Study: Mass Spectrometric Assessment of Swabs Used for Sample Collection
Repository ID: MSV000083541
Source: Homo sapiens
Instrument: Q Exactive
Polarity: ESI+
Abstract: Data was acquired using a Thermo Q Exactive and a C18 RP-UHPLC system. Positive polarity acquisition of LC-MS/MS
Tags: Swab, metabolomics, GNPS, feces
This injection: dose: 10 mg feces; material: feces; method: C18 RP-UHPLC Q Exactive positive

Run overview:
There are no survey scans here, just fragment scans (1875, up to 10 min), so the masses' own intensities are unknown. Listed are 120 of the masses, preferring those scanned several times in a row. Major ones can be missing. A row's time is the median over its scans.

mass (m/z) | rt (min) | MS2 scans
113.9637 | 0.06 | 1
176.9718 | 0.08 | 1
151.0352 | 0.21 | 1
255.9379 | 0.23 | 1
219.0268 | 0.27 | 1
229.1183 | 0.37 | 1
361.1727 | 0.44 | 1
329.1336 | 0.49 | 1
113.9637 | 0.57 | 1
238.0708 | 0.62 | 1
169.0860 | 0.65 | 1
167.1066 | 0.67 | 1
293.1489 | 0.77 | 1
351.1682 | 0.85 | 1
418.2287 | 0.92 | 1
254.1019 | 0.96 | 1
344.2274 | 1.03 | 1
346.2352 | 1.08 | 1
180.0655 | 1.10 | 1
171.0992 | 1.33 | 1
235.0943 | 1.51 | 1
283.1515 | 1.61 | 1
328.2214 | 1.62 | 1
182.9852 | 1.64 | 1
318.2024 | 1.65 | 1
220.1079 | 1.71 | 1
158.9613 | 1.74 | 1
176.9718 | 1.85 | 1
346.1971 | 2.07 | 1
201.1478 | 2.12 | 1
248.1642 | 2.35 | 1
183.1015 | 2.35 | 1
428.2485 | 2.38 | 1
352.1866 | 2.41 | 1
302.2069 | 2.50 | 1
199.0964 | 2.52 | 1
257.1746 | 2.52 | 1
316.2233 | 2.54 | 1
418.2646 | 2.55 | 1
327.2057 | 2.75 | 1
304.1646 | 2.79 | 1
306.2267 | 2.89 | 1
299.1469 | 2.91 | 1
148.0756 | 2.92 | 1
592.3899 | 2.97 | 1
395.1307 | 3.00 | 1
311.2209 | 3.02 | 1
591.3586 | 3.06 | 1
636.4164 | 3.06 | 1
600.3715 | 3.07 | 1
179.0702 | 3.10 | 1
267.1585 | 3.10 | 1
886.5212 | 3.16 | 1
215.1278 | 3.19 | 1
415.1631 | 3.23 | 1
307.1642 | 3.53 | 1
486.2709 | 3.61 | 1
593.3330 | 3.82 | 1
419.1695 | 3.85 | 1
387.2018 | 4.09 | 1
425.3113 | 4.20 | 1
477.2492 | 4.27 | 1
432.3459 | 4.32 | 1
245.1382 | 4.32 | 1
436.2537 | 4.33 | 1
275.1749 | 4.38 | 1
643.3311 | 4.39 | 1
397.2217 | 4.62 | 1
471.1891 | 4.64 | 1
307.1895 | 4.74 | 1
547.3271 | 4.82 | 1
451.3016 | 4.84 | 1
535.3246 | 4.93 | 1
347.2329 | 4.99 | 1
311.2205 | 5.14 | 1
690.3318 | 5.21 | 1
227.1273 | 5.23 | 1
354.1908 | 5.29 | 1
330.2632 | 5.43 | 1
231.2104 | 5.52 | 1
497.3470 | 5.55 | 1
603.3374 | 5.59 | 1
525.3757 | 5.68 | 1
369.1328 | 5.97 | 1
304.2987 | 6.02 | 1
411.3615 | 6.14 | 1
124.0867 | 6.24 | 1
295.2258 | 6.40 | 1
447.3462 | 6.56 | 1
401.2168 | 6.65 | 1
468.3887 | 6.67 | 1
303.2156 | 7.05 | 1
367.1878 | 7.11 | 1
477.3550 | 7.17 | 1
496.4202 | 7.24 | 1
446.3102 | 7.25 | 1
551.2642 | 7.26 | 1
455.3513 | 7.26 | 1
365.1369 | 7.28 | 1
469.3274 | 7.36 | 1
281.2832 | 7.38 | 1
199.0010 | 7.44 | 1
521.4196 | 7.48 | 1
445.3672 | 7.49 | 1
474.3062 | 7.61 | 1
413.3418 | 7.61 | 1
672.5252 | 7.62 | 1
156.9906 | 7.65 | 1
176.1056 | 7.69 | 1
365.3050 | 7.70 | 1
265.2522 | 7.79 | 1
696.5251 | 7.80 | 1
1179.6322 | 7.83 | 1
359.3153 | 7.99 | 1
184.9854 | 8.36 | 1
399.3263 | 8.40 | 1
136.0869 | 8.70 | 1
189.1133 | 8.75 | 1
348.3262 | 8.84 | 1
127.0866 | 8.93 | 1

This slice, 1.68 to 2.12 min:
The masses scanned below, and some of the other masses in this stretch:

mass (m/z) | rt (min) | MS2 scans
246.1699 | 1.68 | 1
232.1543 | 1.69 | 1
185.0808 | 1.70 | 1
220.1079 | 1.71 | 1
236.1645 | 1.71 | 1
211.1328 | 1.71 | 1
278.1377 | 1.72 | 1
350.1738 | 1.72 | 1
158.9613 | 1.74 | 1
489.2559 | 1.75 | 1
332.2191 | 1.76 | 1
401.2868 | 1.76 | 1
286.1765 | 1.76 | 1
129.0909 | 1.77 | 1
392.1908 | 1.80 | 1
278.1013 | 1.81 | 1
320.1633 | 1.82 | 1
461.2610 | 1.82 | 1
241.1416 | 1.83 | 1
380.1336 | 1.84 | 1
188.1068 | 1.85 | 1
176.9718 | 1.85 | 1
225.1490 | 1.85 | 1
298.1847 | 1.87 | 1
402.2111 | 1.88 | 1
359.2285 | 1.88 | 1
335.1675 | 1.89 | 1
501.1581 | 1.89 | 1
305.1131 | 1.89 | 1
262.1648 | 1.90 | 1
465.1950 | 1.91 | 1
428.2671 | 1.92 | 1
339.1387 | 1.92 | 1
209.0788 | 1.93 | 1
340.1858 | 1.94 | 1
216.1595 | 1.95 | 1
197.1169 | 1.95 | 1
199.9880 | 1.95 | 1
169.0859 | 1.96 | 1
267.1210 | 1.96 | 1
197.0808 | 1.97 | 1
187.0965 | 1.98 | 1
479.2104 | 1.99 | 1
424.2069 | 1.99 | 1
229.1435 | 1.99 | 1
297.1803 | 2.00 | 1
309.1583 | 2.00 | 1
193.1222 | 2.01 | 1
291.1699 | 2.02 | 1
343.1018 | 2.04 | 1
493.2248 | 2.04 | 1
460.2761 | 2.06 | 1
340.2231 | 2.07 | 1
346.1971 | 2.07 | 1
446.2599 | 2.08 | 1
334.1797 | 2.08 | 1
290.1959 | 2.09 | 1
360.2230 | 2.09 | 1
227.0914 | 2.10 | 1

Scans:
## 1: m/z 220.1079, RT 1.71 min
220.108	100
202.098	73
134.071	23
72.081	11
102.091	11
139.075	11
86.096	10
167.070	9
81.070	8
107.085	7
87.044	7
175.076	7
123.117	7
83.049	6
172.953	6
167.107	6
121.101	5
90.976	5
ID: Tentative composition C11H14N3O2+.
Ranked candidates for C11H13N3O2 [M+H]+:
- Cc1c(CO)c(C#N)c2n1CCCC(=O)N2 (in silico) (0.09)
- Cc1c(C#N)c2n(c1CO)CCCC(=O)N2 (in silico) (0.05)
- not listed (0.86)
Fragment ions:
- m/z 72.081 C4H10N+ (C7H4N2O2 lost)
- m/z 81.070 C6H9+ (C5H5N3O2 lost)
- m/z 83.049 C5H7O+ (C6H7N3O lost)
- m/z 87.044 C4H7O2+ (C7H7N3 lost)
- m/z 107.085 C8H11+ (C3H3N3O2 lost)
- m/z 121.101 C9H13+ (C2HN3O2 lost)
- m/z 134.071 C7H8N3+ (C4H6O2 lost)
- m/z 139.075 C8H11O2+ (C3H3N3 lost)
- m/z 202.098 C11H12N3O+ (H2O lost)
- m/z 220.108 precursor

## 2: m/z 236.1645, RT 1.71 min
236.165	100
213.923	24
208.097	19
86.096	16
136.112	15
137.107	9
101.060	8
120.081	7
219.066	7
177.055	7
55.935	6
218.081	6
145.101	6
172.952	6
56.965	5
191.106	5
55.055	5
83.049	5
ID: Tentative composition C14H22NO2+.

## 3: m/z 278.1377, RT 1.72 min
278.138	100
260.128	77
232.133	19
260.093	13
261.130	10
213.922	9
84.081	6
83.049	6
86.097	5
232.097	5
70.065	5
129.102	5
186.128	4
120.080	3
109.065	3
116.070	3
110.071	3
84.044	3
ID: Tentative composition C15H20NO4+.
Fragment ions:
- m/z 70.065 C4H8N+
- m/z 83.049 C5H7O+ (C10H13NO3 lost)
- m/z 84.081 C5H10N+ (C10H10O4 lost)
- m/z 86.097 C5H12N+ (C10H8O4 lost)
- m/z 109.065 C7H9O+ (C8H11NO3 lost)
- m/z 120.080 C8H10N+ (C7H10O4 lost)
- m/z 186.128 C13H16N+ (C2H4O4 lost)
- m/z 232.097 C13H14NO3+ (C2H6O lost)
- m/z 232.133 C14H18NO2+ (CH2O2 lost)
- m/z 260.128 C15H18NO3+ (H2O lost)
- m/z 278.138 precursor

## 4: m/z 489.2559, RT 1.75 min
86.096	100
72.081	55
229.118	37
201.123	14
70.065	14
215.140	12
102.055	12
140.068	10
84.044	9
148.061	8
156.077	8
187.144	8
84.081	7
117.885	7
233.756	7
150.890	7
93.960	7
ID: Ion formula C21H37N4O9+; adduct and structure open. Likely class: Polypeptides.
Fragment ions:
- m/z 70.065 C4H8N+
- m/z 72.081 C4H10N+
- m/z 84.044 C4H6NO+
- m/z 84.081 C5H10N+
- m/z 86.096 C5H12N+
- m/z 102.055 C4H8NO2+
- m/z 140.068 C5H8N4O+•
- m/z 148.061 C5H10NO4+
- m/z 156.077 C6H10N3O2+
- m/z 187.144 C9H19N2O2+
- m/z 201.123 C9H17N2O3+
- m/z 215.140 C10H19N2O3+
- m/z 229.118 C10H17N2O4+

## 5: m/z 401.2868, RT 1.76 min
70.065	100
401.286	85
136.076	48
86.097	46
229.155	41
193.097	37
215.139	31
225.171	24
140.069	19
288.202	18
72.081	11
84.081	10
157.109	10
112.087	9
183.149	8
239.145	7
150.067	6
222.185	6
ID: Likely formula C18H36N6O4 ([M+H]+, ion C18H37N6O4+).
Fragment ions:
- m/z 70.065 C4H8N+
- m/z 72.081 C4H10N+
- m/z 84.081 C5H10N+
- m/z 86.097 C5H12N+
- m/z 112.087 C5H10N3+
- m/z 136.076 C8H10NO+
- m/z 140.069 C5H8N4O+•
- m/z 150.067 C7H8N3O+
- m/z 157.109 C6H13N4O+
- m/z 183.149 C10H19N2O+
- m/z 193.097 C10H13N2O2+
- m/z 215.139 C10H19N2O3+ (C8H18N4O lost)
- m/z 222.185 C14H24NO+ (C4H13N5O3 lost)
- m/z 225.171 C11H21N4O+ (C7H16N2O3 lost)
- m/z 229.155 C11H21N2O3+ (C7H16N4O lost)
- m/z 239.145 C6H19N6O4+ (C12H18 lost)
- m/z 288.202 C12H26N5O3+ (C6H11NO lost)
- m/z 401.286 precursor

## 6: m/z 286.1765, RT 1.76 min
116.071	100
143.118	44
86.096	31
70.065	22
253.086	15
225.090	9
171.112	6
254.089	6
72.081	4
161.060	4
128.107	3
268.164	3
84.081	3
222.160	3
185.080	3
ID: Likely formula C13H23N3O4 ([M+H]+, ion C13H24N3O4+). Likely class: Carboxylic acids and derivatives.
Ranked candidates for C13H23N3O4 [M+H]+:
- Ala-Val-Pro, CC(N)C(=O)NC(C(=O)N1CCCC1C(=O)O)C(C)C (0.51)
- Val-Ala-Pro, CC(NC(=O)C(N)C(C)C)C(=O)N1CCCC1C(=O)O (0.04)
- CC(C)CC(N)C(=O)NCC(=O)N1CCCC1C(=O)O (0.04)
- not listed (0.41)
Fragment ions:
- m/z 70.065 C4H8N+
- m/z 72.081 C4H10N+
- m/z 86.096 C5H12N+
- m/z 116.071 C5H10NO2+ (C8H14N2O2 lost)
- m/z 143.118 C7H15N2O+ (C6H9NO3 lost)
- m/z 161.060 C10H9O2+
- m/z 171.112 C8H15N2O2+ (C5H9NO2 lost)

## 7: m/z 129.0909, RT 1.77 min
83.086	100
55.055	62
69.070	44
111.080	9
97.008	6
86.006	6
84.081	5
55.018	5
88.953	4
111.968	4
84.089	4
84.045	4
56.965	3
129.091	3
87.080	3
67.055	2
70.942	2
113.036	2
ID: Likely formula C7H12O2 ([M+H]+, ion C7H13O2+). Likely class: Lactones.
Ranked candidates for C7H12O2 [M+H]+:
- CCC1CCCC(=O)O1 (0.04)
- 4-butan-2-yloxetan-2-one, CCC(C)C1CC(=O)O1 (0.04)
- CC1CCC(=O)OC1C (0.04)
- not listed (0.88)
Fragment ions:
- m/z 55.018 C3H3O+ (C4H10O lost)
- m/z 55.055 C4H7+ (C3H6O2 lost)
- m/z 69.070 C5H9+ (C2H4O2 lost)
- m/z 83.086 C6H11+ (CH2O2 lost)
- m/z 111.080 C7H11O+ (H2O lost)
- m/z 129.091 precursor

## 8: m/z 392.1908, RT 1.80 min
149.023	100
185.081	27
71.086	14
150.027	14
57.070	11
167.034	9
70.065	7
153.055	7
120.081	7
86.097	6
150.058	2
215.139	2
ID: Tentative composition C17H30NO9+.
Fragment ions:
- m/z 57.070 C4H9+
- m/z 71.086 C5H11+
- m/z 149.023 C8H5O3+
- m/z 153.055 C8H9O3+
- m/z 167.034 C8H7O4+
- m/z 185.081 C9H13O4+

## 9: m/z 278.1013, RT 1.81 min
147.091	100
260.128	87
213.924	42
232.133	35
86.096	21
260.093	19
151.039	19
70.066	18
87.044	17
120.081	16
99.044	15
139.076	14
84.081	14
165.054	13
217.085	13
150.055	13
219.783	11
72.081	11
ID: By mass alone: 147.091 C9H11N2+, 120.081 C8H10N+, 87.044 C4H7O2+, 86.096 C5H12N+, 84.081 C5H10N+, 72.081 C4H10N+, 70.066 C4H8N+.

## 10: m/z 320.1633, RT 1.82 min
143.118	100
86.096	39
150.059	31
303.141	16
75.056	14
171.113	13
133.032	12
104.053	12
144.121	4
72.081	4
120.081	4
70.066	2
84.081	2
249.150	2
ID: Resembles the [M+H]+ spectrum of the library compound (CSCCC(NC(=O)C(N)C(C)C)C(=O)O, m/z 249.1267); the precursor differs by +C3H5NO. (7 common, 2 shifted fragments) That gives C13H25N3O4S ([M+H]+). The link is tentative.
Fragment ions:
- m/z 70.066 C4H8N+
- m/z 72.081 C4H10N+
- m/z 84.081 C5H10N+
- m/z 86.096 C5H12N+
- m/z 104.053 C4H10NS+
- m/z 133.032 C5H9O2S+ (C8H17N3O2 lost)
- m/z 143.118 C7H15N2O+ (C6H11NO3S lost)
- m/z 150.059 C5H12NO2S+ (C8H14N2O2 lost)

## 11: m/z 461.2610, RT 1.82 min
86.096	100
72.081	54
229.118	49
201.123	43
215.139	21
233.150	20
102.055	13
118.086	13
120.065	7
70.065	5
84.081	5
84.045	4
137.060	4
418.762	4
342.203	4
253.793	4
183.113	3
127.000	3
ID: Likely formula C20H36N4O8 ([M+H]+, ion C20H37N4O8+).
Fragment ions:
- m/z 70.065 C4H8N+
- m/z 72.081 C4H10N+
- m/z 84.045 C4H6NO+
- m/z 84.081 C5H10N+
- m/z 86.096 C5H12N+
- m/z 102.055 C4H8NO2+
- m/z 118.086 C5H12NO2+
- m/z 120.065 C4H10NO3+
- m/z 137.060 C8H9O2+
- m/z 201.123 C9H17N2O3+
- m/z 215.139 C10H19N2O3+
- m/z 229.118 C10H17N2O4+
- m/z 233.150 C10H21N2O4+

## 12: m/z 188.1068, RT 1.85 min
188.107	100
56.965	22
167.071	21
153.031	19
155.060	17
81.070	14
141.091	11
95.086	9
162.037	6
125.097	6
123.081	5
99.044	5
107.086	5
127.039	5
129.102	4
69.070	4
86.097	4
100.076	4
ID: Tentative composition C12H14NO+.

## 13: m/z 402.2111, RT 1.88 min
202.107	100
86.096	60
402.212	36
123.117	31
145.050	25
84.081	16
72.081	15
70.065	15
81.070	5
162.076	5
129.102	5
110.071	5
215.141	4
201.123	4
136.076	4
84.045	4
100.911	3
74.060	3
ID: Likely formula C19H31NO8 ([M+H]+, ion C19H32NO8+). Likely class: Carboxylic acids and derivatives.
Ranked candidates for C19H31NO8 [M+H]+:
- CC1(C)CC(OC(=O)CCC(=O)O)CC(C)(C)N1CCOC(=O)CCC(=O)O (in silico) (0.22)
- not listed (0.78)
Fragment ions:
- m/z 70.065 C4H8N+
- m/z 72.081 C4H10N+
- m/z 81.070 C6H9+
- m/z 84.081 C5H10N+
- m/z 86.096 C5H12N+
- m/z 123.117 C9H15+
- m/z 145.050 C6H9O4+
- m/z 162.076 C6H12NO4+
- m/z 202.107 C9H16NO4+
- m/z 402.212 precursor

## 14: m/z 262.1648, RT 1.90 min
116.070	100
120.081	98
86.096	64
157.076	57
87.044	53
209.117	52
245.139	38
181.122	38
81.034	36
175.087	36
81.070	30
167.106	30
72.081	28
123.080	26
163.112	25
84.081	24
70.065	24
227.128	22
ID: Tentative composition C12H24NO5+. A better scan would help confirm this.
Fragment ions:
- m/z 81.034 C5H5O+
- m/z 81.070 C6H9+ (C6H15NO5 lost)
- m/z 87.044 C4H7O2+ (C8H17NO3 lost)
- m/z 123.080 C8H11O+
- m/z 163.112 C11H15O+
- m/z 167.106 C10H15O2+
- m/z 181.122 C11H17O2+
- m/z 209.117 C12H17O3+ (2 H2O + NH3 lost)
- m/z 227.128 C12H19O4+ (H2O + NH3 lost)
- m/z 245.139 C12H21O5+ (NH3 lost)

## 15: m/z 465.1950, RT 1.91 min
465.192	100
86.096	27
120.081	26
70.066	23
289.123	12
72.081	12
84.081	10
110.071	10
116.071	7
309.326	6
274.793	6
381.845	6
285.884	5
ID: By mass alone: 120.081 C8H10N+, 116.071 C5H10NO2+, 86.096 C5H12N+, 84.081 C5H10N+, 72.081 C4H10N+, 70.066 C4H8N+. Tentative formulas, best first: C25H29N4O3S+ 0.11.

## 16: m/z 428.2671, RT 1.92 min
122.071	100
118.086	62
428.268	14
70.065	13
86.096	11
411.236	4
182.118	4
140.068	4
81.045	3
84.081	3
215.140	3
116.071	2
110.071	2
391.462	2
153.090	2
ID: By mass alone: 118.086 C5H12NO2+, 86.096 C5H12N+, 70.065 C4H8N+.

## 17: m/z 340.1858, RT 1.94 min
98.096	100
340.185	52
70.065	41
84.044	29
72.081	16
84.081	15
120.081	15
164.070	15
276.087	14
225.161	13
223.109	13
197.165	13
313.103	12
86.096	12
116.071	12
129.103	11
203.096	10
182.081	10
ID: By mass alone: 129.103 C6H13N2O+, 120.081 C8H10N+, 116.071 C5H10NO2+, 98.096 C6H12N+, 86.096 C5H12N+, 84.081 C5H10N+, 84.044 C4H6NO+, 72.081 C4H10N+, 70.065 C4H8N+. Tentative formulas, best first: C16H26N3O5+ 0.42.

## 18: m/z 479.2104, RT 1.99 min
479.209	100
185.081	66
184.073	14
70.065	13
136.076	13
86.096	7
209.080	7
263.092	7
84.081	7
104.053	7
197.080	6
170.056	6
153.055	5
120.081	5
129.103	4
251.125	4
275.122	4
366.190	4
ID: By mass alone: 129.103 C6H13N2O+, 120.081 C8H10N+, 86.096 C5H12N+, 84.081 C5H10N+, 70.065 C4H8N+.

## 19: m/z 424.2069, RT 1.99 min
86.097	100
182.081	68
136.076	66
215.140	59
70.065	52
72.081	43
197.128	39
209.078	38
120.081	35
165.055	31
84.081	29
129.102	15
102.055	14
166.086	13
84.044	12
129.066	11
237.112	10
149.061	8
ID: Tentatively Glu-Leu-Tyr, CC(C)CC(NC(=O)C(N)CCC(=O)O)C(=O)NC(Cc1ccc(O)cc1)C(=O)O or a related isomer (C20H29N3O7, [M+H]+).
Ranked candidates for C20H29N3O7 [M+H]+:
- Glu-Leu-Tyr, CC(C)CC(NC(=O)C(N)CCC(=O)O)C(=O)NC(Cc1ccc(O)cc1)C(=O)O (0.07)
- Leu-Glu-Tyr, CC(C)CC(N)C(=O)NC(CCC(=O)O)C(=O)NC(Cc1ccc(O)cc1)C(=O)O (0.05)
- Glu-Ile-Tyr, CCC(C)C(NC(=O)C(N)CCC(=O)O)C(=O)NC(Cc1ccc(O)cc1)C(=O)O (0.04)
- Ile-Glu-Tyr, CCC(C)C(N)C(=O)NC(CCC(=O)O)C(=O)NC(Cc1ccc(O)cc1)C(=O)O (0.03)
- not listed (0.81)
Fragment ions:
- m/z 70.065 C4H8N+
- m/z 72.081 C4H10N+
- m/z 84.044 C4H6NO+
- m/z 84.081 C5H10N+
- m/z 86.097 C5H12N+
- m/z 102.055 C4H8NO2+
- m/z 120.081 C8H10N+
- m/z 129.066 C5H9N2O2+
- m/z 129.102 C6H13N2O+
- m/z 136.076 C8H10NO+
- m/z 165.055 C9H9O3+
- m/z 166.086 C9H12NO2+
- m/z 182.081 C9H12NO3+
- m/z 197.128 C10H17N2O2+
- m/z 215.140 C10H19N2O3+
- m/z 237.112 C13H17O4+ (C7H13N3O3 lost)

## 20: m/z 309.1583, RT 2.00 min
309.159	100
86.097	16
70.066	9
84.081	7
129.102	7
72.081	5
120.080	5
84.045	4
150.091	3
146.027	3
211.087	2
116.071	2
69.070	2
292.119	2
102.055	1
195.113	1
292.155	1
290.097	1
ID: By mass alone: 120.080 C8H10N+, 116.071 C5H10NO2+, 102.055 C4H8NO2+, 86.097 C5H12N+, 84.081 C5H10N+, 84.045 C4H6NO+, 72.081 C4H10N+, 70.066 C4H8N+, 69.070 C5H9+. Tentative formulas, best first: C19H21N2O2+ 0.18.

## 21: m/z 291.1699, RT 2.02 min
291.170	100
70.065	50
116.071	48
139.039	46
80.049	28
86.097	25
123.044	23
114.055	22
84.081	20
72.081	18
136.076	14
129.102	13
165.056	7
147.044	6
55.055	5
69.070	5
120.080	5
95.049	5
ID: Tentative composition C16H23N2O3+.
Fragment ions:
- m/z 55.055 C4H7+
- m/z 69.070 C5H9+
- m/z 70.065 C4H8N+
- m/z 72.081 C4H10N+
- m/z 80.049 C5H6N+
- m/z 84.081 C5H10N+
- m/z 86.097 C5H12N+
- m/z 95.049 C6H7O+ (C10H16N2O2 lost)
- m/z 114.055 C5H8NO2+ (C11H15NO lost)
- m/z 116.071 C5H10NO2+ (C11H13NO lost)
- m/z 120.080 C8H10N+ (C8H13NO3 lost)
- m/z 123.044 C7H7O2+ (C9H16N2O lost)
- m/z 129.102 C6H13N2O+ (C10H10O2 lost)
- m/z 136.076 C8H10NO+ (C8H13NO2 lost)
- m/z 139.039 C7H7O3+ (C9H16N2 lost)
- m/z 147.044 C9H7O2+ (C7H16N2O lost)
- m/z 291.170 precursor

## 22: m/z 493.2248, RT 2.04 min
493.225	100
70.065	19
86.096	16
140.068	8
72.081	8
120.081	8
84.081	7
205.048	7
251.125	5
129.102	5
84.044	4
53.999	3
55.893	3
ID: By mass alone: 120.081 C8H10N+, 86.096 C5H12N+, 84.081 C5H10N+, 84.044 C4H6NO+, 72.081 C4H10N+, 70.065 C4H8N+.

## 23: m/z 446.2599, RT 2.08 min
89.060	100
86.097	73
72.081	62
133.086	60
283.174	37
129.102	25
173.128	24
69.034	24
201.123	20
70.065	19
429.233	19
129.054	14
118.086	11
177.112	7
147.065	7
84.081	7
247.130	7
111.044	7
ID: Tentative composition C19H36N5O7+.
Fragment ions:
- m/z 69.034 C4H5O+
- m/z 70.065 C4H8N+
- m/z 72.081 C4H10N+
- m/z 84.081 C5H10N+
- m/z 86.097 C5H12N+
- m/z 89.060 C4H9O2+
- m/z 111.044 C6H7O2+
- m/z 118.086 C5H12NO2+
- m/z 129.054 C6H9O3+
- m/z 129.102 C6H13N2O+
- m/z 133.086 C6H13O3+
- m/z 147.065 C6H11O4+
- m/z 173.128 C8H17N2O2+
- m/z 177.112 C8H17O4+
- m/z 201.123 C9H17N2O3+
- m/z 247.130 C10H19N2O5+ (C9H17N3O2 lost)
- m/z 283.174 C12H27O7+ (C7H9N5 lost)
- m/z 429.233 C19H33N4O7+ (NH3 lost)

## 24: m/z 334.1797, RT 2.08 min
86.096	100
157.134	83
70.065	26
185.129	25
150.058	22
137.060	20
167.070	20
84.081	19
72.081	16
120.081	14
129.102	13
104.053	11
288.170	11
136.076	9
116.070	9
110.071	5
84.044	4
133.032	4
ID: Likely formula C14H27N3O4S ([M+H]+, ion C14H28N3O4S+).
Fragment ions:
- m/z 70.065 C4H8N+
- m/z 72.081 C4H10N+
- m/z 84.044 C4H6NO+
- m/z 84.081 C5H10N+
- m/z 86.096 C5H12N+
- m/z 104.053 C4H10NS+
- m/z 110.071 C5H8N3+
- m/z 116.070 C5H10NO2+
- m/z 120.081 C8H10N+
- m/z 129.102 C6H13N2O+
- m/z 133.032 C5H9O2S+
- m/z 136.076 C8H10NO+
- m/z 137.060 C8H9O2+
- m/z 150.058 C5H12NO2S+ (C9H16N2O2 lost)
- m/z 157.134 C8H17N2O+ (C6H11NO3S lost)
- m/z 167.070 C9H11O3+
- m/z 185.129 C9H17N2O2+ (C5H11NO2S lost)

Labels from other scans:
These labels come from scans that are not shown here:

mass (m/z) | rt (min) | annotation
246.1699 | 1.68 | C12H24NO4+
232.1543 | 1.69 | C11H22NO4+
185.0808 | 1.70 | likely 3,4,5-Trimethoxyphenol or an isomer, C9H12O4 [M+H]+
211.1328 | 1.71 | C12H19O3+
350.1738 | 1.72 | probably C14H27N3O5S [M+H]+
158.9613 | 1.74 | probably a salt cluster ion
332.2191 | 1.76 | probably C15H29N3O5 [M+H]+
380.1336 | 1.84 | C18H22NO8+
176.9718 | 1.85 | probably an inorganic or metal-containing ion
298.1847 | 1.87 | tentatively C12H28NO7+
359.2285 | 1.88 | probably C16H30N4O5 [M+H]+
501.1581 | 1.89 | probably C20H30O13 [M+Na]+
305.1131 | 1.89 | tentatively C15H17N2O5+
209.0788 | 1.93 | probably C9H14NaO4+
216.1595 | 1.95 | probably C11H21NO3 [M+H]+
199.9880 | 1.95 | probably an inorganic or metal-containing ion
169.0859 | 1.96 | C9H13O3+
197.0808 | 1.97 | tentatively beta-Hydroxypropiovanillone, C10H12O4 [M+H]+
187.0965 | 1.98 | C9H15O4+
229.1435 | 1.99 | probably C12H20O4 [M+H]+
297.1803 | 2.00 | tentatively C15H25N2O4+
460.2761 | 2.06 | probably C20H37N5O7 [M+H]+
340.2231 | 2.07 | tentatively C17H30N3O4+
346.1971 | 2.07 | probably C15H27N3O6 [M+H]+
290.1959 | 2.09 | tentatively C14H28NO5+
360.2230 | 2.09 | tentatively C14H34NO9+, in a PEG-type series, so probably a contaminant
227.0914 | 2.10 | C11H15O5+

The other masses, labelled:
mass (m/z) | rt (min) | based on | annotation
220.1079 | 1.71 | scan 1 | tentatively C11H14N3O2+
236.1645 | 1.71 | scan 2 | tentatively C14H22NO2+
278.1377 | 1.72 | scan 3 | tentatively C15H20NO4+
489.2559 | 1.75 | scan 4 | C21H37N4O9+
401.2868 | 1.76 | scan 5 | probably C18H36N6O4 [M+H]+
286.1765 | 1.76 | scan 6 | probably C13H23N3O4 [M+H]+
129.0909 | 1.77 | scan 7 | probably C7H12O2 [M+H]+
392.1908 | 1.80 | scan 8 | tentatively C17H30NO9+
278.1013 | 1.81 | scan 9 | not assigned
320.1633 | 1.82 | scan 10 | probably C13H25N3O4S [M+H]+
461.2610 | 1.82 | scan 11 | probably C20H36N4O8 [M+H]+
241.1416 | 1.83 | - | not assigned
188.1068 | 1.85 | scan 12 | tentatively C12H14NO+
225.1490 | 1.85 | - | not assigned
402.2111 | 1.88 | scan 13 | probably C19H31NO8 [M+H]+
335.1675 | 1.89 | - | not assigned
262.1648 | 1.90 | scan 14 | tentatively C12H24NO5+
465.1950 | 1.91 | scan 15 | not assigned
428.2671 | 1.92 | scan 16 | not assigned
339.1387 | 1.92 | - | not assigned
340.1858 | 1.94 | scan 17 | not assigned
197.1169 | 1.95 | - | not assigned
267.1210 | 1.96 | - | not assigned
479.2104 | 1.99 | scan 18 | not assigned
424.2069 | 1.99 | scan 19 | tentatively Glu-Leu-Tyr or an isomer, C20H29N3O7 [M+H]+
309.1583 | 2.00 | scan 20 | not assigned
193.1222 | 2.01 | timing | probably [M+H-2H2O]+ of the molecule that gives 229.1435 (C12H20O4)
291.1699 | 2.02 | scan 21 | tentatively C16H23N2O3+
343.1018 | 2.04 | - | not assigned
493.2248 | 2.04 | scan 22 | not assigned
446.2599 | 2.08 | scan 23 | tentatively C19H36N5O7+
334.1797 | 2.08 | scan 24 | probably C14H27N3O4S [M+H]+

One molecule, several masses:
- At 1.99 min, 2 masses probably come from one molecule, C12H20O4: 229.1435 [M+H]+ and 193.1222 [M+H-2H2O]+.